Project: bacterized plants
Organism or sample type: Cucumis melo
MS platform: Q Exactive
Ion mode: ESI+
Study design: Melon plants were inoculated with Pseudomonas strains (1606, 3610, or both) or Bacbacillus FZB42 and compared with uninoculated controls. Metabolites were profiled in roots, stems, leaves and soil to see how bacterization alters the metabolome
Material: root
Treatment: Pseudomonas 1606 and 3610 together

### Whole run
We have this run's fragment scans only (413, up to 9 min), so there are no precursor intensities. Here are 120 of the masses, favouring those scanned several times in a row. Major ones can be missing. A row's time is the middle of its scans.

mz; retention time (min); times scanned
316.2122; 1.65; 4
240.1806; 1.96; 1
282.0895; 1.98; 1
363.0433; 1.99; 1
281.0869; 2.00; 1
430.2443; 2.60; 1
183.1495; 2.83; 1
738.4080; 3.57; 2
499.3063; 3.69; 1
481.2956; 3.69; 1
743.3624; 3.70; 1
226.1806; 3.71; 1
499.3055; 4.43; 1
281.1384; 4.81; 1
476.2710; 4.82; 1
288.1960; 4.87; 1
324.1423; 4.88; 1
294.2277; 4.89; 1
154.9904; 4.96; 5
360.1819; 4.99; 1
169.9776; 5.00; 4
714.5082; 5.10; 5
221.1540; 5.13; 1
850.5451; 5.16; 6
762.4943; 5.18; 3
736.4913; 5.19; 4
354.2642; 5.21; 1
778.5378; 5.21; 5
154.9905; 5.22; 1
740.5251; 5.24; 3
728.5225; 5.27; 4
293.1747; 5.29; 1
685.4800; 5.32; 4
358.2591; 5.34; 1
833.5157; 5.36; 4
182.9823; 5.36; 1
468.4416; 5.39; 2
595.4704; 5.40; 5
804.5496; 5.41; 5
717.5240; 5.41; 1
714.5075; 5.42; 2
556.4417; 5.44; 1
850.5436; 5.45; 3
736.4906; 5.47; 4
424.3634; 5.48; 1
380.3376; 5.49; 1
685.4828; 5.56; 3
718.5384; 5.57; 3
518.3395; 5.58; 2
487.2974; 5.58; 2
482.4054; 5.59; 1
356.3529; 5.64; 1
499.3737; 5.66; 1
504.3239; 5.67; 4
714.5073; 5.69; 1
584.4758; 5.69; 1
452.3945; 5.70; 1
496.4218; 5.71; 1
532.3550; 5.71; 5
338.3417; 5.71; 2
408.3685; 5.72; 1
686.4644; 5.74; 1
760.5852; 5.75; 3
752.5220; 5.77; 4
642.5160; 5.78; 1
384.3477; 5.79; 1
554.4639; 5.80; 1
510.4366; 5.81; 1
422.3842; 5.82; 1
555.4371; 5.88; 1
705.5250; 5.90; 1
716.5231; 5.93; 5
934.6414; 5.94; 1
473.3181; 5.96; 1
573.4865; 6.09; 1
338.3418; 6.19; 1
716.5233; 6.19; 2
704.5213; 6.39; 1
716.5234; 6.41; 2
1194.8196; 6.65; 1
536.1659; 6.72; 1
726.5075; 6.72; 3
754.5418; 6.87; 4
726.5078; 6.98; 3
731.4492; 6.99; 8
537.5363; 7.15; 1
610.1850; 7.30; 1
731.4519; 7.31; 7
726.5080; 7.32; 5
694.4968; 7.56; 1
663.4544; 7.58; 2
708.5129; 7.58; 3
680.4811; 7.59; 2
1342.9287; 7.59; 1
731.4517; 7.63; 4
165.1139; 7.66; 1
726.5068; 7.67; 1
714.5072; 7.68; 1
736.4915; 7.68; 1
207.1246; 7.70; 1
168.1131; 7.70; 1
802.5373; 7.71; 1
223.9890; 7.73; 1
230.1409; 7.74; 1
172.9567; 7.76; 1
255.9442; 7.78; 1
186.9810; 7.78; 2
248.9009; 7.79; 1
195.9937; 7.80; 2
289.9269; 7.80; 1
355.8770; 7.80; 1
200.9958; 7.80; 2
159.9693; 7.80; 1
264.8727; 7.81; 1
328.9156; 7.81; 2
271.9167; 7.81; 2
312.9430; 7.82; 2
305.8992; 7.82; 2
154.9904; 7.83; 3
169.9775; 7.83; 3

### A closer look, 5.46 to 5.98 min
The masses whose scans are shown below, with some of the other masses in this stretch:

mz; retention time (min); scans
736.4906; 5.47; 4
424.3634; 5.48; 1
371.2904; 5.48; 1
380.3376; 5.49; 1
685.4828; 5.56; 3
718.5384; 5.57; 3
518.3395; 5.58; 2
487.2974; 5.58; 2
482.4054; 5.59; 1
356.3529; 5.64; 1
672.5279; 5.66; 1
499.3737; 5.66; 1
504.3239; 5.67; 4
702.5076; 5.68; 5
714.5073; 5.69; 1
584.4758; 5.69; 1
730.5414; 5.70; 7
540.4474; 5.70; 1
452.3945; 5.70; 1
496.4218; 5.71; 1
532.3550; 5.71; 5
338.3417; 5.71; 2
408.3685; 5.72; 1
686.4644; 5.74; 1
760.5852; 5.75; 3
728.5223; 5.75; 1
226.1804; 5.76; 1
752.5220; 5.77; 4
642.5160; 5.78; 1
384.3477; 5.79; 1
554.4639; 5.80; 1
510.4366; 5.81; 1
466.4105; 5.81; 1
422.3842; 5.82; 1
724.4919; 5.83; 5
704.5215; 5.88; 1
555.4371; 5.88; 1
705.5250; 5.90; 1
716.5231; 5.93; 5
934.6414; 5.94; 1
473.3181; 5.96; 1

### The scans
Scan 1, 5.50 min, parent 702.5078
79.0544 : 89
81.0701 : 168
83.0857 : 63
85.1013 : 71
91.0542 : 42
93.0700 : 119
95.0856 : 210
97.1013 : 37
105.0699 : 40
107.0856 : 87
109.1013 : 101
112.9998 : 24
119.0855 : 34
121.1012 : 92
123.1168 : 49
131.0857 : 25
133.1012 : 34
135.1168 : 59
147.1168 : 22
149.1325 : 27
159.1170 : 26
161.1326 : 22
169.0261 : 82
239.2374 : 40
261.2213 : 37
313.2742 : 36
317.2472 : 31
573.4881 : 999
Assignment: The ion is C38H73NO8P+.
Peak formulas, by exact mass:
  m/z 79.0544 C6H7+
  m/z 81.0701 C6H9+
  m/z 83.0857 C6H11+
  m/z 85.1013 C6H13+
  m/z 91.0542 C7H7+
  m/z 93.0700 C7H9+
  m/z 95.0856 C7H11+
  m/z 107.0856 C8H11+
  m/z 109.1013 C8H13+
  m/z 121.1012 C9H13+
  m/z 123.1168 C9H15+
  m/z 135.1168 C10H15+
  m/z 169.0261 C4H10O5P+
  m/z 573.4881 C37H65O4+

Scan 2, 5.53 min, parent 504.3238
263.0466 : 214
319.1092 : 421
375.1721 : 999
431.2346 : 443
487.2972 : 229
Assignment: Tentatively CC(C)(C)c1cc2c(c(C(C)(C)C)c1)OP(=O)(O)Oc1c(cc(C(C)(C)C)cc1C(C)(C)C)C2 (C29H43O4P, [M+NH4]+).
Chance of each structure for C29H43O4P [M+NH4]+:
  63% CC(C)(C)c1cc2c(c(C(C)(C)C)c1)OP(=O)(O)Oc1c(cc(C(C)(C)C)cc1C(C)(C)C)C2
  37% something else
Peak formulas, by exact mass:
  m/z 263.0466 C13H12O4P+
  m/z 319.1092 C17H20O4P+
  m/z 375.1721 C21H28O4P+
  m/z 431.2346 C25H36O4P+ loss of C4H11N
  m/z 487.2972 C29H44O4P+ loss of NH3

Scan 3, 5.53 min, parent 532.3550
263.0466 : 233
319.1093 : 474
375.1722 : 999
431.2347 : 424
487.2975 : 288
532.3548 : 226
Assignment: Losses from the precursor: C2H7N to 487.2975. Formula candidates: C31H51NO4P+, score 0.31. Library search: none.

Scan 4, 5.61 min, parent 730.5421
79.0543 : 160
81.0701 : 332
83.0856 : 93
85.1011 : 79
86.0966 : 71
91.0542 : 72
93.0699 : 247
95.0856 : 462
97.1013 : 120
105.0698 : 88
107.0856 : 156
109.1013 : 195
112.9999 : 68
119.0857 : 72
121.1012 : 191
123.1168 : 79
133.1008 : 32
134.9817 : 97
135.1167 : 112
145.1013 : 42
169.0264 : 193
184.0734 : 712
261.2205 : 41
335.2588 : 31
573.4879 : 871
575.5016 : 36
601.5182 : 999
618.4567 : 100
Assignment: Fragments are those of a phosphatidylcholine. Mass fits PC 32:2, C40H76NO8P, as [M+H]+.
Peak formulas, by exact mass:
  m/z 79.0543 C6H7+
  m/z 81.0701 C6H9+
  m/z 83.0856 C6H11+
  m/z 85.1011 C6H13+
  m/z 86.0966 C5H12N+
  m/z 91.0542 C7H7+
  m/z 93.0699 C7H9+
  m/z 95.0856 C7H11+
  m/z 97.1013 C7H13+
  m/z 105.0698 C8H9+
  m/z 107.0856 C8H11+
  m/z 109.1013 C8H13+
  m/z 112.9999 CH6O4P+
  m/z 119.0857 C9H11+
  m/z 121.1012 C9H13+
  m/z 123.1168 C9H15+
  m/z 135.1167 C10H15+
  m/z 145.1013 C11H13+
  m/z 169.0264 C4H10O5P+
  m/z 184.0734 C5H15NO4P+
  m/z 261.2205 C18H29O+
  m/z 573.4879 C37H65O4+
  m/z 601.5182 C39H69O4+

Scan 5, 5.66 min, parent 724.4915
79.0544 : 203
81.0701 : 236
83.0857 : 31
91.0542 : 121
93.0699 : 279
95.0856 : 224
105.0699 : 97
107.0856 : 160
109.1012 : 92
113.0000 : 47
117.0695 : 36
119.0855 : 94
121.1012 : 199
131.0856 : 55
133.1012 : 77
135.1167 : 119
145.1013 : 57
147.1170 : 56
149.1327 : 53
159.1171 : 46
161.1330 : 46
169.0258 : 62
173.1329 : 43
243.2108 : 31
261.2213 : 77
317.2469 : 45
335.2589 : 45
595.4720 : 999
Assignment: The ion is C38H72NNaO8P+. This ion alone may not settle the call.
Peak formulas, by exact mass:
  m/z 79.0544 C6H7+
  m/z 81.0701 C6H9+
  m/z 91.0542 C7H7+
  m/z 93.0699 C7H9+
  m/z 95.0856 C7H11+
  m/z 105.0699 C8H9+
  m/z 107.0856 C8H11+
  m/z 109.1012 C8H13+
  m/z 119.0855 C9H11+
  m/z 121.1012 C9H13+
  m/z 131.0856 C10H11+
  m/z 133.1012 C10H13+
  m/z 135.1167 C10H15+
  m/z 145.1013 C11H13+
  m/z 147.1170 C11H15+
  m/z 149.1327 C11H17+
  m/z 159.1171 C12H15+
  m/z 161.1330 C12H17+
  m/z 173.1329 C13H17+
  m/z 261.2213 C18H29O+
  m/z 335.2589 C21H35O3+

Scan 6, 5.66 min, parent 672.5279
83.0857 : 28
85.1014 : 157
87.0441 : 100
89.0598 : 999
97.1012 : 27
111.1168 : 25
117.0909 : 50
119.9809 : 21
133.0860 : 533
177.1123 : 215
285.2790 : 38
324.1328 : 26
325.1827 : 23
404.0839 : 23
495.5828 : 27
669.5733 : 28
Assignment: [M+NH4]+ of C34H70O11; a weak lead is CCCCCCCCCCCCCCOCCOCCOCCOCCOCCOCCOCCOCCOCCOCCO or something close to it. Likely class: Organooxygen compounds. This scan alone may not settle the call.
Peak formulas, by exact mass:
  m/z 85.1014 C6H13+
  m/z 87.0441 C4H7O2+
  m/z 89.0598 C4H9O2+
  m/z 117.0909 C6H13O2+
  m/z 133.0860 C6H13O3+
  m/z 177.1123 C8H17O4+

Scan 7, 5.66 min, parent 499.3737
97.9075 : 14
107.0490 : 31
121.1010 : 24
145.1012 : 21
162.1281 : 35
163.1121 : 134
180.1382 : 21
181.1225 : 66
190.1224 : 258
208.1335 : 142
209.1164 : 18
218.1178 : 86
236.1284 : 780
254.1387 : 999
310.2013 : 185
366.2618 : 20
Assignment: Best ion formula, uncertain: C27H51N2O6+.
Peak formulas, by exact mass:
  m/z 163.1121 C11H15O+
  m/z 181.1225 C11H17O2+
  m/z 190.1224 C12H16NO+
  m/z 208.1335 C12H18NO2+
  m/z 218.1178 C13H16NO2+
  m/z 236.1284 C13H18NO3+
  m/z 254.1387 C13H20NO4+
  m/z 310.2013 C17H28NO4+

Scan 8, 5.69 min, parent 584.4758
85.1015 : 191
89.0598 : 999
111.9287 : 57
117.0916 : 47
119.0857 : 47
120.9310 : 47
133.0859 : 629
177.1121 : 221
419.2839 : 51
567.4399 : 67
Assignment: [M+NH4]+ of C30H62O9; a weak lead is CCCCCCCCCCCCCCOCCOCCOCCOCCOCCOCCOCCOCCO or something close to it.
Peak formulas, by exact mass:
  m/z 85.1015 C6H13+
  m/z 89.0598 C4H9O2+
  m/z 117.0916 C6H13O2+
  m/z 119.0857 C9H11+
  m/z 133.0859 C6H13O3+
  m/z 177.1121 C8H17O4+

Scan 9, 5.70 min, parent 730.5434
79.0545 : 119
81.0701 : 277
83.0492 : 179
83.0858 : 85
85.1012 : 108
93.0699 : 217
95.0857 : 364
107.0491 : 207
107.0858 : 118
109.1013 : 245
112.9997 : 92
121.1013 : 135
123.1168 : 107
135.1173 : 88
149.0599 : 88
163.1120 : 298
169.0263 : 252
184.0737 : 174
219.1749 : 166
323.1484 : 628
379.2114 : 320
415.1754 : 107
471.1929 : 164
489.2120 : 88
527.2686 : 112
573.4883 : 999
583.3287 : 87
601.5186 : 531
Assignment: Ion C40H77NO8P+, likely [M+NH4]+ of C40H73O8P; structure open.
Chance of each structure for C40H73O8P [M+NH4]+:
  10% CCC=CCC=CCC=CCCCCCCCCCC(=O)OC(COC(=O)CCCCCCCCCCCCCCC)COP(=O)(O)OC
  5% CCC=CCC=CCC=CCCCCCCCC(=O)OC(COC(=O)CCCCCCCCCCCCCCC)COP(=O)(O)OCCC (in silico)
  4% CCC=CCC=CCC=CCCCCCCCC(=O)OC(COC(=O)CCCCCCCCCCCCCCCCC)COP(=O)(O)OC
  81% something else
Peak formulas, by exact mass:
  m/z 79.0545 C6H7+
  m/z 81.0701 C6H9+
  m/z 83.0492 C5H7O+
  m/z 83.0858 C6H11+
  m/z 85.1012 C6H13+
  m/z 93.0699 C7H9+
  m/z 95.0857 C7H11+
  m/z 107.0491 C7H7O+
  m/z 107.0858 C8H11+
  m/z 109.1013 C8H13+
  m/z 112.9997 CH6O4P+
  m/z 121.1013 C9H13+
  m/z 123.1168 C9H15+
  m/z 135.1173 C10H15+
  m/z 149.0599 C9H9O2+
  m/z 163.1120 C11H15O+
  m/z 169.0263 C4H10O5P+
  m/z 184.0737 C5H15NO4P+
  m/z 219.1749 C15H23O+
  m/z 573.4883 C37H65O4+
  m/z 601.5186 C39H69O4+

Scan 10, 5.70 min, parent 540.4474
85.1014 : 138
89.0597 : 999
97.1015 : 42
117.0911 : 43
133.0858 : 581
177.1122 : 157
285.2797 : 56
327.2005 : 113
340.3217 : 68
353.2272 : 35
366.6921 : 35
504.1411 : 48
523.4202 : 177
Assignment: [M+NH4]+ of C28H58O8; a weak lead is CCCCCCCCCCCCCCOCCOCCOCCOCCOCCOCCOCCO or something close to it.
Peak formulas, by exact mass:
  m/z 85.1014 C6H13+
  m/z 97.1015 C7H13+
  m/z 117.0911 C6H13O2+
  m/z 285.2797 C18H37O2+
  m/z 327.2005 C14H31O8+
  m/z 523.4202 C28H59O8+ loss of NH3

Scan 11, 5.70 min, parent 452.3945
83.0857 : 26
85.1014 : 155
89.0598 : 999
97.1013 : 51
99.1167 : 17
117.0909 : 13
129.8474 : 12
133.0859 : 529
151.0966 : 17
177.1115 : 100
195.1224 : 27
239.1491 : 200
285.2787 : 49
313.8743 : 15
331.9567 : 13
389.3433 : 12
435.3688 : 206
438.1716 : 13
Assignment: [M+NH4]+ of C24H50O6; a weak lead is CCCCCCCCCCCCCCOCCOCCOCCOCCOCCO or something close to it.
Peak formulas, by exact mass:
  m/z 85.1014 C6H13+
  m/z 97.1013 C7H13+
  m/z 239.1491 C10H23O6+
  m/z 435.3688 C24H51O6+ loss of NH3

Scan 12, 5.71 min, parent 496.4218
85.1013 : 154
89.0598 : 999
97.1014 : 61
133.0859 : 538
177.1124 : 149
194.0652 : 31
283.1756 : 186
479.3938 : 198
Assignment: [M+NH4]+ of C26H54O7; a weak lead is 3,6,9,12,15,18-Hexaoxadotriacontan-1-ol, CCCCCCCCCCCCCCOCCOCCOCCOCCOCCOCCO or something close to it.
Peak formulas, by exact mass:
  m/z 85.1013 C6H13+
  m/z 97.1014 C7H13+
  m/z 283.1756 C12H27O7+
  m/z 479.3938 C26H55O7+ loss of NH3

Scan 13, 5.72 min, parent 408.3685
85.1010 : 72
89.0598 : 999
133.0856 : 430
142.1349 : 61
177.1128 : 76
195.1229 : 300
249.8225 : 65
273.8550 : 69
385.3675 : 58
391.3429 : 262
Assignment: [M+NH4]+ of C22H46O5; a weak lead is 2-[2-[2-(2-tetradecoxyethoxy)ethoxy]ethoxy]ethanol, CCCCCCCCCCCCCCOCCOCCOCCOCCO or something close to it.
Peak formulas, by exact mass:
  m/z 85.1010 C6H13+
  m/z 195.1229 C8H19O5+
  m/z 391.3429 C22H47O5+ loss of NH3

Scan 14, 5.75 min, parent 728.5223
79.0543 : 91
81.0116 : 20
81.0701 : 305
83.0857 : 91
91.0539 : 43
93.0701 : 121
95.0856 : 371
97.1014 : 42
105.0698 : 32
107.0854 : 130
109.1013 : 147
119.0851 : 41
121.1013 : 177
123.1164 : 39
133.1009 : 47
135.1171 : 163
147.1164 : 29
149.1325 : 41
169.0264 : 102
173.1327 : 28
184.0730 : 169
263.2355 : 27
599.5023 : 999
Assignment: Best ion formula, uncertain: C40H75NO8P+.
Peak formulas, by exact mass:
  m/z 79.0543 C6H7+
  m/z 81.0701 C6H9+
  m/z 83.0857 C6H11+
  m/z 91.0539 C7H7+
  m/z 93.0701 C7H9+
  m/z 95.0856 C7H11+
  m/z 97.1014 C7H13+
  m/z 107.0854 C8H11+
  m/z 109.1013 C8H13+
  m/z 119.0851 C9H11+
  m/z 121.1013 C9H13+
  m/z 133.1009 C10H13+
  m/z 135.1171 C10H15+
  m/z 149.1325 C11H17+
  m/z 169.0264 C4H10O5P+
  m/z 184.0730 C5H15NO4P+
  m/z 599.5023 C39H67O4+

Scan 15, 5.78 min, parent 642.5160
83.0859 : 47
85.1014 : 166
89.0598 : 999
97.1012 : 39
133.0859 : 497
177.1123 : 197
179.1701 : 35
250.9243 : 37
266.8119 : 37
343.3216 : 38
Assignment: Ion C33H72NO10+, likely [M+NH4]+ of C33H68O10; structure open.
Chance of each structure for C33H68O10 [M+NH4]+:
  46% CCCCCCCCCCCCCCCOCCOCCOCCOCCOCCOCCOCCOCCOCCO
  3% CCCCCCCCCCCCCC(C)OCCOCCOCCOCCOCCOCCOCCOCCOCCO (in silico)
  51% something else
Peak formulas, by exact mass:
  m/z 83.0859 C6H11+
  m/z 85.1014 C6H13+
  m/z 89.0598 C4H9O2+
  m/z 133.0859 C6H13O3+
  m/z 177.1123 C8H17O4+

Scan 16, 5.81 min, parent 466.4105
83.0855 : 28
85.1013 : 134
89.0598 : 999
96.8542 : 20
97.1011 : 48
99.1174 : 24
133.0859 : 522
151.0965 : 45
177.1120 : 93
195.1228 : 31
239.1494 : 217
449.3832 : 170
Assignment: [M+NH4]+ of C25H52O6; a weak lead is CCCCCCCCCCCCCCCOCCOCCOCCOCCOCCO or something close to it.
Peak formulas, by exact mass:
  m/z 85.1013 C6H13+
  m/z 97.1011 C7H13+
  m/z 151.0965 C6H15O4+
  m/z 239.1494 C10H23O6+
  m/z 449.3832 C25H53O6+ loss of NH3

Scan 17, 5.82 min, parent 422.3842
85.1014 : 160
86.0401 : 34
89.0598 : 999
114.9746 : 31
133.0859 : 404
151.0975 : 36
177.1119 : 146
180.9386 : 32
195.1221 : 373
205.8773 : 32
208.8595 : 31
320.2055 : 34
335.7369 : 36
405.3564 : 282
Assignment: [M+NH4]+ of C23H48O5; a weak lead is 2-[2-[2-(2-pentadecoxyethoxy)ethoxy]ethoxy]ethanol, CCCCCCCCCCCCCCCOCCOCCOCCOCCO or something close to it.
Peak formulas, by exact mass:
  m/z 85.1014 C6H13+
  m/z 195.1221 C8H19O5+
  m/z 405.3564 C23H49O5+ loss of NH3

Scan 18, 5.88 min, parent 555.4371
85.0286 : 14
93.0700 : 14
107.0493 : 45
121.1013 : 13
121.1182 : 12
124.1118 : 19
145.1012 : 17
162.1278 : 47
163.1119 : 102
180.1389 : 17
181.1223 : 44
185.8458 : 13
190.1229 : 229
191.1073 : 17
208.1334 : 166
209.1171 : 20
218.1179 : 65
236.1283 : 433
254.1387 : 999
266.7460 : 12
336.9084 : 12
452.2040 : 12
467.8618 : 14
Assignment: Best ion formula, uncertain: C31H59N2O6+.
Peak formulas, by exact mass:
  m/z 107.0493 C7H7O+
  m/z 162.1278 C11H16N+
  m/z 163.1119 C11H15O+
  m/z 181.1223 C11H17O2+
  m/z 190.1229 C12H16NO+
  m/z 208.1334 C12H18NO2+
  m/z 218.1179 C13H16NO2+
  m/z 236.1283 C13H18NO3+
  m/z 254.1387 C13H20NO4+

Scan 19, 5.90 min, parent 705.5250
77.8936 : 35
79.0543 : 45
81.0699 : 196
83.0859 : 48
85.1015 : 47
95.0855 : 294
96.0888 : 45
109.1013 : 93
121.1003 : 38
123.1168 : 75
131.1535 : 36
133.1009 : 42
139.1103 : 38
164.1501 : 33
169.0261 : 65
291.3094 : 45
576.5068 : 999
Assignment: Best ion formula, uncertain: C38H75NO8P+. What was isolated is the M+1 isotope of that ion.

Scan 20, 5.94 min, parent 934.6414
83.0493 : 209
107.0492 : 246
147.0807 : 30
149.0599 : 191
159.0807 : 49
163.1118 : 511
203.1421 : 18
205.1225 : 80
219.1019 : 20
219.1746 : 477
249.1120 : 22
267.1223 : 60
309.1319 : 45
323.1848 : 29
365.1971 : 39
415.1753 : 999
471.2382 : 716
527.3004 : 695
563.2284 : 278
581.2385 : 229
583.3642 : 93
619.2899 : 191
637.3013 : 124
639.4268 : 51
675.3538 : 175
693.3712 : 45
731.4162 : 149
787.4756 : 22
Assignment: [M+NH4]+ of C56H84O10, probably CC(C)(C)c1cc(CCC(=O)OCC(CO)(COC(=O)CCc2cc(C(C)(C)C)c(O)c(C(C)(C)C)c2)COC(=O)CCc2cc(C(C)(C)C)c(O)c(C(C)(C)C)c2)cc(C(C)(C)C)c1O.
Chance of each structure for C56H84O10 [M+NH4]+:
  75% CC(C)(C)c1cc(CCC(=O)OCC(CO)(COC(=O)CCc2cc(C(C)(C)C)c(O)c(C(C)(C)C)c2)COC(=O)CCc2cc(C(C)(C)C)c(O)c(C(C)(C)C)c2)cc(C(C)(C)C)c1O
  25% something else
Peak formulas, by exact mass:
  m/z 83.0493 C5H7O+
  m/z 107.0492 C7H7O+ hydroxybenzyl
  m/z 149.0599 C9H9O2+
  m/z 159.0807 C11H11O+
  m/z 163.1118 C11H15O+
  m/z 205.1225 C13H17O2+
  m/z 219.1746 C15H23O+ (piece *Cc1cc(C(C)(C)C)c(O)c(C(C)(C)C)c1)
  m/z 267.1223 C14H19O5+
  m/z 415.1753 C23H27O7+
  m/z 471.2382 C27H35O7+
  m/z 527.3004 C31H43O7+
  m/z 581.2385 C32H37O10+
  m/z 583.3642 C35H51O7+
  m/z 637.3013 C36H45O10+
  m/z 639.4268 C39H59O7+

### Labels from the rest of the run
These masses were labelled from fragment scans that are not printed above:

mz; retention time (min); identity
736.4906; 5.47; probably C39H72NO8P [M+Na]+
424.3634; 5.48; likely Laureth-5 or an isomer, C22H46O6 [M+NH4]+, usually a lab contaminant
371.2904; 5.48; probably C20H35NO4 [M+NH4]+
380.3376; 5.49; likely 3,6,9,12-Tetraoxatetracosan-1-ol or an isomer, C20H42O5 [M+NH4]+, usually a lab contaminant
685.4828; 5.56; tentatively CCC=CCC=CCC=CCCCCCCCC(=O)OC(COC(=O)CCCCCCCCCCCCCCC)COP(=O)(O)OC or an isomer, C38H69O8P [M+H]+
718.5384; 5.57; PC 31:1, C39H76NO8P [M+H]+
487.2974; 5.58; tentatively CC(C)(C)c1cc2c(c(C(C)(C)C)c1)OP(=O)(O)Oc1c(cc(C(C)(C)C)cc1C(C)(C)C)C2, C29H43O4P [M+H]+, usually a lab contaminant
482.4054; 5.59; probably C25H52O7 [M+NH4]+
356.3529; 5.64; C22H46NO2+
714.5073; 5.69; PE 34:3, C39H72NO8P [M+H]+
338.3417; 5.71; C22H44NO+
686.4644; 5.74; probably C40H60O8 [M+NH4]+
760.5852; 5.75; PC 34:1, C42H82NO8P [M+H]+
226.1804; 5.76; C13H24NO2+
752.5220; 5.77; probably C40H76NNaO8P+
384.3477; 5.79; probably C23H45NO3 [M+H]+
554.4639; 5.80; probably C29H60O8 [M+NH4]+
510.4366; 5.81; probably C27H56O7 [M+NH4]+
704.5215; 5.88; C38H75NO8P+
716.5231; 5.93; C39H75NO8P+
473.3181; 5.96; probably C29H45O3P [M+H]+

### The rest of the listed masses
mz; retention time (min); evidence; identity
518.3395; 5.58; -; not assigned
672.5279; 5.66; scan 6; tentatively CCCCCCCCCCCCCCOCCOCCOCCOCCOCCOCCOCCOCCOCCOCCO or an isomer, C34H70O11 [M+NH4]+, usually a lab contaminant
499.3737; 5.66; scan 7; tentatively C27H51N2O6+
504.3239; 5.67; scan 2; tentatively CC(C)(C)c1cc2c(c(C(C)(C)C)c1)OP(=O)(O)Oc1c(cc(C(C)(C)C)cc1C(C)(C)C)C2, C29H43O4P [M+NH4]+, usually a lab contaminant
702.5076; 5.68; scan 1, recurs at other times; C38H73NO8P+ (perhaps background, or a peak's tail)
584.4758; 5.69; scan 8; tentatively CCCCCCCCCCCCCCOCCOCCOCCOCCOCCOCCOCCOCCO or an isomer, C30H62O9 [M+NH4]+, usually a lab contaminant
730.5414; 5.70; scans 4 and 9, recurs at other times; PC 32:2, C40H76NO8P [M+H]+ (perhaps background, or a peak's tail)
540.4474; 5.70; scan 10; tentatively CCCCCCCCCCCCCCOCCOCCOCCOCCOCCOCCOCCO or an isomer, C28H58O8 [M+NH4]+, usually a lab contaminant
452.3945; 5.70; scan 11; tentatively CCCCCCCCCCCCCCOCCOCCOCCOCCOCCO or an isomer, C24H50O6 [M+NH4]+, usually a lab contaminant
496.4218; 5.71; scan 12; tentatively 3,6,9,12,15,18-Hexaoxadotriacontan-1-ol or an isomer, C26H54O7 [M+NH4]+, usually a lab contaminant
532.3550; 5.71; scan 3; not assigned
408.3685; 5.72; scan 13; tentatively 2-[2-[2-(2-tetradecoxyethoxy)ethoxy]ethoxy]ethanol or an isomer, C22H46O5 [M+NH4]+, usually a lab contaminant
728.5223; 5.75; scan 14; tentatively C40H75NO8P+
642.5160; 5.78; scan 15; probably C33H68O10 [M+NH4]+
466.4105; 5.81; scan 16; tentatively CCCCCCCCCCCCCCCOCCOCCOCCOCCOCCO or an isomer, C25H52O6 [M+NH4]+, usually a lab contaminant
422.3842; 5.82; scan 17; tentatively 2-[2-[2-(2-pentadecoxyethoxy)ethoxy]ethoxy]ethanol or an isomer, C23H48O5 [M+NH4]+, usually a lab contaminant
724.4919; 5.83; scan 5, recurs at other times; probably C38H72NNaO8P+ (perhaps background, or a peak's tail)
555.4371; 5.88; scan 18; tentatively C31H59N2O6+
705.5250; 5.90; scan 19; perhaps an isotope peak of C38H75NO8P+
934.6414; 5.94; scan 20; likely CC(C)(C)c1cc(CCC(=O)OCC(CO)(COC(=O)CCc2cc(C(C)(C)C)c(O)c(C(C)(C)C)c2)COC(=O)CCc2cc(C(C)(C)C)c(O)c(C(C)(C)C)c2)cc(C(C)(C)C)c1O, C56H84O10 [M+NH4]+, usually a lab contaminant